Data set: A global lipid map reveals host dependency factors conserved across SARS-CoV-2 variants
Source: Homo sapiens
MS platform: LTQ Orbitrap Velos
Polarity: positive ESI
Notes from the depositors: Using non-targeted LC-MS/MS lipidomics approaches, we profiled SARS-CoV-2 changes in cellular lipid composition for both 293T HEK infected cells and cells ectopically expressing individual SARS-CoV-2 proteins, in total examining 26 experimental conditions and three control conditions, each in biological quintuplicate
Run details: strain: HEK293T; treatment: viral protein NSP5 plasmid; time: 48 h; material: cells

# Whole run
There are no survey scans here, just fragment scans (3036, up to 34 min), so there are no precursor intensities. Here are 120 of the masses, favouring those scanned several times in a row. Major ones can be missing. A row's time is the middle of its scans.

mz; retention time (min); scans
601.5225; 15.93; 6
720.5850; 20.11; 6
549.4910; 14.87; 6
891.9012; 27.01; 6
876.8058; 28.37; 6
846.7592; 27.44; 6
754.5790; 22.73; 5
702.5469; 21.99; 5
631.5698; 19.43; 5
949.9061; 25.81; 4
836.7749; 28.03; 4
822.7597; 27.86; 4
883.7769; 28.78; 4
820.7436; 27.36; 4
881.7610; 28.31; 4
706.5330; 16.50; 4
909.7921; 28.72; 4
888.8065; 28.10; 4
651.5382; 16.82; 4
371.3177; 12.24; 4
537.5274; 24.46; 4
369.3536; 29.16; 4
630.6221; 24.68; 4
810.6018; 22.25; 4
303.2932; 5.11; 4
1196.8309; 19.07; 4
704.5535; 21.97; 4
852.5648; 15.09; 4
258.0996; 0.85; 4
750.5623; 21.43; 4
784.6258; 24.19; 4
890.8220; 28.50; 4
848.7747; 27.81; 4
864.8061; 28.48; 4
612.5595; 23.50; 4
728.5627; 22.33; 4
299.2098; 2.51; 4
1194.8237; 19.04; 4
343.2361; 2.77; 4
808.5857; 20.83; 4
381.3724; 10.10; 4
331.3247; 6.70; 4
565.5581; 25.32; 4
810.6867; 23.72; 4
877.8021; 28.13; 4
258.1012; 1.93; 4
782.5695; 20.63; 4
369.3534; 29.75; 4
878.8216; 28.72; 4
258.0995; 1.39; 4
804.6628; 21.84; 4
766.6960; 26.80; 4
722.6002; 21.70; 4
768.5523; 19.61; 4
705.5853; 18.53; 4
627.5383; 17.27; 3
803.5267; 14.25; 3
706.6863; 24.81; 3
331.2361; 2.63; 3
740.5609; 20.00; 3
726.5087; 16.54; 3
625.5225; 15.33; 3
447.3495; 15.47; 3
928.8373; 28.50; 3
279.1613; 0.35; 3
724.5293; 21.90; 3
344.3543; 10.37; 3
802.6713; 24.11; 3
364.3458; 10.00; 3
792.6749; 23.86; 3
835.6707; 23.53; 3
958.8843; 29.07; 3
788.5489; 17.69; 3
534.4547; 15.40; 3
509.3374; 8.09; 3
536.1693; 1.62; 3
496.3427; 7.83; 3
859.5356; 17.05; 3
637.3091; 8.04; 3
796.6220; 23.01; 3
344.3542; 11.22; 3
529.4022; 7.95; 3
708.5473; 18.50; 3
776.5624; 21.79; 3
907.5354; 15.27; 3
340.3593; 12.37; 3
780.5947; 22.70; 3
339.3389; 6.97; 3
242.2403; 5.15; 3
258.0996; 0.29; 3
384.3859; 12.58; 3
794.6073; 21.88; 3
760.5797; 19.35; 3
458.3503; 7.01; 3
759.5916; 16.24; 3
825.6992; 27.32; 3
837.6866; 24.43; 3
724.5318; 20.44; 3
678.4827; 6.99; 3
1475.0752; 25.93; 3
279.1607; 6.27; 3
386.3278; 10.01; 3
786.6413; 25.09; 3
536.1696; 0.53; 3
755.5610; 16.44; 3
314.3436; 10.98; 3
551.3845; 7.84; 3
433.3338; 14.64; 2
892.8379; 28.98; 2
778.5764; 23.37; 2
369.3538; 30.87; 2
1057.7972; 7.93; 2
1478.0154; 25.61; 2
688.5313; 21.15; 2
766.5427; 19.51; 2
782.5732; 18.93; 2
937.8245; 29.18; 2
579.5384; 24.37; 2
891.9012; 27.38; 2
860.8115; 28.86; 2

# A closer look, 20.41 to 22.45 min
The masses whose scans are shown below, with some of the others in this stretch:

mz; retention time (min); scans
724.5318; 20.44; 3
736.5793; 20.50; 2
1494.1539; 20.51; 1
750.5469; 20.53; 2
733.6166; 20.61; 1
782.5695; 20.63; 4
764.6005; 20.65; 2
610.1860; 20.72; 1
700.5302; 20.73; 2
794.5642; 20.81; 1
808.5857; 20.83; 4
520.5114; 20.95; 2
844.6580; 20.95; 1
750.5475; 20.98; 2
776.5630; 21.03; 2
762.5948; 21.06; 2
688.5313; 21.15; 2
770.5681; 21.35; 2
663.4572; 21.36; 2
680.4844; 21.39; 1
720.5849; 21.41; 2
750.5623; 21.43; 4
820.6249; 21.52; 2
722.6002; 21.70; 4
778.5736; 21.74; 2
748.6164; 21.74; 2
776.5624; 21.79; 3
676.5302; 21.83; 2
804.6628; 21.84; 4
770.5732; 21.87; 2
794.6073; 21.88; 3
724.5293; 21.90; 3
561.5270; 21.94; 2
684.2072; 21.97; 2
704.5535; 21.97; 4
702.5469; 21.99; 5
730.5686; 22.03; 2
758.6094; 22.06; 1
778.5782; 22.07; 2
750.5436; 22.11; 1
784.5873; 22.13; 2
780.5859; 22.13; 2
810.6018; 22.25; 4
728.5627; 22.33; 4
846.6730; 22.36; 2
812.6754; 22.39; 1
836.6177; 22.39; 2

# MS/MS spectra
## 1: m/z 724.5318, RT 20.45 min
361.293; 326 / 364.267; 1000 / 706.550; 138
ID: Ion formula probably C41H75NO7P+. (p = 0.86).
Fragment ions: m/z 364.267 C25H34NO+

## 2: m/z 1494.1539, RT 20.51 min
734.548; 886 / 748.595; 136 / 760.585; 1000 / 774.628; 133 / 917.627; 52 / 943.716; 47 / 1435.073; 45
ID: Ion formula probably C80H164N2NaO16P2+. This ion alone may not settle the call. Some main peaks are unassigned, so the spectrum may be mixed.

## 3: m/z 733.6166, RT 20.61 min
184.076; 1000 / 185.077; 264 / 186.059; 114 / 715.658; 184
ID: Ion formula probably C41H84N2O6P+. The selected precursor is its M+2 isotope peak. (p = 0.78)

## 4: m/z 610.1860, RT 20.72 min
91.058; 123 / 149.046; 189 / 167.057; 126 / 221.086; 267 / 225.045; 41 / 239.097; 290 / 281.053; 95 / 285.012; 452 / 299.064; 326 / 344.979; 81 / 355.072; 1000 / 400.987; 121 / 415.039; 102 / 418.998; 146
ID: Reads as siloxane background ion. (p = 0.95)

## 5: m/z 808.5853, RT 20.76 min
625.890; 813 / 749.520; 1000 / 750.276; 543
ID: Ion formula probably C44H84NNaO8P+. This scan alone may not settle the call. Some main peaks are unassigned, so the spectrum may be mixed.

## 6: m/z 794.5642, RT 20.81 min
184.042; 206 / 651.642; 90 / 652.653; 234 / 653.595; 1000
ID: Ion formula probably C45H79NO8P+. The selected precursor is its M+2 isotope peak.

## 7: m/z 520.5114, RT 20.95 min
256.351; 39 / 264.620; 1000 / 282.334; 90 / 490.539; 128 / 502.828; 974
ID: Ion formula probably C34H66NO2+. Some main peaks are unassigned, so the spectrum may be mixed.

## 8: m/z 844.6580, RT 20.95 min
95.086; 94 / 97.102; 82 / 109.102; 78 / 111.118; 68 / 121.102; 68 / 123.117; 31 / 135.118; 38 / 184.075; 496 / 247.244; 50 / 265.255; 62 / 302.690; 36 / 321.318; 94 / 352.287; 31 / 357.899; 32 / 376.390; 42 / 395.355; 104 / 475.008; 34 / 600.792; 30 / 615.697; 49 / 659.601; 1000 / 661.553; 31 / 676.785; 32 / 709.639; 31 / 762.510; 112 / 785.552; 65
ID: Fragments with one fitting formula: 121.102 C9H13+, 111.118 C8H15+, 109.102 C8H13+, 97.102 C7H13+, 95.086 C7H11+.

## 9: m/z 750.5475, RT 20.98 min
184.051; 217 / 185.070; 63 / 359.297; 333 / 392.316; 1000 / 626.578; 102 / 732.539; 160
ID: Ion formula probably C43H77NO7P+.

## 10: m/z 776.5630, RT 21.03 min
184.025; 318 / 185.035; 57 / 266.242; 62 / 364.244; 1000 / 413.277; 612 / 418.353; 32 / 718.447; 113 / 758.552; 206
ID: Ion formula probably C45H79NO7P+. This scan alone may not settle the call.

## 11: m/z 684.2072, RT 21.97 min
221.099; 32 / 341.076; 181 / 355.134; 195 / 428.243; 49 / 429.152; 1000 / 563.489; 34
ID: Reads as siloxane background ion. This scan alone may not settle the call. (p = 0.93)

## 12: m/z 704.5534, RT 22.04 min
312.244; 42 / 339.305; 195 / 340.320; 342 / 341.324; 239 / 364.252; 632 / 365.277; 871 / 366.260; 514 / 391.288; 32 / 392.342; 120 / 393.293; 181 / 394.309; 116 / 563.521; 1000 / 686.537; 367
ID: Ion formula probably C39H77NO7P+. The selected precursor is its M+2 isotope peak.

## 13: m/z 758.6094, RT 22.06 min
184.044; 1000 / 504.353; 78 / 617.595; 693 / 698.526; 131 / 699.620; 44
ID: Ion formula probably C43H85NO7P+. (p = 0.74) Likely class: Glycerophospholipids.

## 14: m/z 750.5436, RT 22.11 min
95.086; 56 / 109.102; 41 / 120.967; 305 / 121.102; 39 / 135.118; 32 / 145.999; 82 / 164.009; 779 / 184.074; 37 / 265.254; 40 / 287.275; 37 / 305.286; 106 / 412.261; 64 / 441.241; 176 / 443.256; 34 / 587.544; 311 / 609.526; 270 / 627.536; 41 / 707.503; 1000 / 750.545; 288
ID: Neutral losses: C2H8NO4P to 609.526. Fragments with one fitting formula: 95.086 C7H11+. Formula candidates: C41H78NNaO7P+ 0.14. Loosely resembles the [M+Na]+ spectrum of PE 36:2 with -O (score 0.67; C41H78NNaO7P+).

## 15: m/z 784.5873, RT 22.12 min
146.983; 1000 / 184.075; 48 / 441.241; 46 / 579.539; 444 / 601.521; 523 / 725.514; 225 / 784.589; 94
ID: Ion formula probably C42H84NNaO8P+. (p = 0.63). Likely class: Glycerophospholipids.
Fragment ions: m/z 146.983 C2H5NaO4P+; m/z 441.241 C21H39NaO6P+; m/z 579.539 C37H71O4+; m/z 725.514 C39H75NaO8P+ (C3H9N lost); m/z 784.589 precursor

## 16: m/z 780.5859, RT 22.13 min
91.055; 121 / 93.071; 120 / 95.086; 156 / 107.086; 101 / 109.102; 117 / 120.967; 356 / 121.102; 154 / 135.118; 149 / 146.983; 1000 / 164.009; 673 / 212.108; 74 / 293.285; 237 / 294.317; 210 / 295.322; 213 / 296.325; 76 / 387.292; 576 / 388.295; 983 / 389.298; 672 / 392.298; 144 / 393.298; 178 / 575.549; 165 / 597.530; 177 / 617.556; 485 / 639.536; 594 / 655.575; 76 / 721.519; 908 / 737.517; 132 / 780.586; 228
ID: Fragments with one fitting formula: 121.102 C9H13+, 109.102 C8H13+, 107.086 C8H11+, 95.086 C7H11+, 93.071 C7H9+, 91.055 C7H7+.

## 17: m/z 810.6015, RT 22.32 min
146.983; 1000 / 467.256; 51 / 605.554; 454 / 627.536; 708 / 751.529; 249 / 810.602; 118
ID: Ion formula probably C44H86NNaO8P+. This scan alone may not settle the call. (p = 0.89).
Fragment ions: m/z 146.983 C2H5NaO4P+; m/z 467.256 C23H41NaO6P+; m/z 605.554 C39H73O4+; m/z 627.536 C39H72NaO4+; m/z 751.529 C41H77NaO8P+ (C3H9N lost); m/z 810.602 precursor

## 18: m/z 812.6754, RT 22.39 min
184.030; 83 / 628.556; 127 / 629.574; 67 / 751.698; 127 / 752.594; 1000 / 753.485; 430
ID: Ion formula probably C47H92N2O6P+. The selected precursor is its M+1 isotope peak.

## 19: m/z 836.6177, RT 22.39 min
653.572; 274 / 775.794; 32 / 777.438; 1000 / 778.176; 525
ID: Ion formula probably C46H88NNaO8P+. This scan alone may not settle the call. Some main peaks are unassigned, so the spectrum may be mixed.

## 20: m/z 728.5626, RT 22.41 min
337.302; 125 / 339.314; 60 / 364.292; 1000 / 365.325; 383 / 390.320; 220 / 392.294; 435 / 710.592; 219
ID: Ion formula C41H79NO7P+; adduct and structure open. (p = 0.90). Likely class: Glycerophospholipids. This scan alone may not settle the call.
Fragment ions: m/z 392.294 C20H43NO4P+

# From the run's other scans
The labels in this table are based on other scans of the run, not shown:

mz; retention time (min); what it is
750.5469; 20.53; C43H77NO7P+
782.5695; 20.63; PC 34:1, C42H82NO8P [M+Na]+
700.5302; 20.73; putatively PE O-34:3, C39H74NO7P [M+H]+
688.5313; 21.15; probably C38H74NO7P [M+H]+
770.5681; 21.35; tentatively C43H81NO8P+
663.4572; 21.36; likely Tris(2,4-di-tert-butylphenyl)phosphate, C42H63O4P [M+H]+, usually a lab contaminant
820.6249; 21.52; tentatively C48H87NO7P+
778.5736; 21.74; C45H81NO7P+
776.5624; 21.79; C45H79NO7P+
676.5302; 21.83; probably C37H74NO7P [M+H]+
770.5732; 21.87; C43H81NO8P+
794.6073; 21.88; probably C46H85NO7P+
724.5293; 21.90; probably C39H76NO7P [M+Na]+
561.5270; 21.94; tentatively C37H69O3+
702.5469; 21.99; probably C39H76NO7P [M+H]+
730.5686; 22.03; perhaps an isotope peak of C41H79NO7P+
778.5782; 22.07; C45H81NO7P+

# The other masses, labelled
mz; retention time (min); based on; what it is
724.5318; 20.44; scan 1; tentatively C41H75NO7P+
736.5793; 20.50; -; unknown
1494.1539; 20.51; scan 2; tentatively C80H164N2NaO16P2+ (the spectrum may be mixed)
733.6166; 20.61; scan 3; perhaps an isotope peak of C41H84N2O6P+
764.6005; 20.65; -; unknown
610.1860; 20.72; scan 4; probably a siloxane background ion
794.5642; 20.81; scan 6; perhaps an isotope peak of C45H79NO8P+
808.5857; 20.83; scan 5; tentatively C44H84NNaO8P+ (the spectrum may be mixed)
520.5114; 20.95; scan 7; tentatively C34H66NO2+ (the spectrum may be mixed)
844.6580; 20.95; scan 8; unknown
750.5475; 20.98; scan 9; tentatively C43H77NO7P+
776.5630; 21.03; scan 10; tentatively C45H79NO7P+
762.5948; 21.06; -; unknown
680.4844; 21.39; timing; probably [M+NH4]+ of the molecule that gives 663.4572 (likely Tris(2,4-di-tert-butylphenyl)phosphate), usually a lab contaminant
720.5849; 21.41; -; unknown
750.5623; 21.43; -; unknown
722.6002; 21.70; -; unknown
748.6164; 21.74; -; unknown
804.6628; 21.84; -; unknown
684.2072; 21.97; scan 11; probably a siloxane background ion
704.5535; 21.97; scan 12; perhaps an isotope peak of C39H77NO7P+
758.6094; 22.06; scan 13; tentatively C43H85NO7P+
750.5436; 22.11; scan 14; unknown
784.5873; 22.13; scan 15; tentatively C42H84NNaO8P+
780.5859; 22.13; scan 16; unknown
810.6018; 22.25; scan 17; tentatively C44H86NNaO8P+
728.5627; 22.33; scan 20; probably C41H79NO7P+
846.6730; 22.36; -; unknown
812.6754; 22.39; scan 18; perhaps an isotope peak of C47H92N2O6P+
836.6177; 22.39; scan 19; tentatively C46H88NNaO8P+ (the spectrum may be mixed)

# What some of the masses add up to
- At 21.36 min, 2 masses probably come from one molecule, likely Tris(2,4-di-tert-butylphenyl)phosphate (C42H63O4P), usually a lab contaminant: 663.4572 [M+H]+ and 680.4844 [M+NH4]+.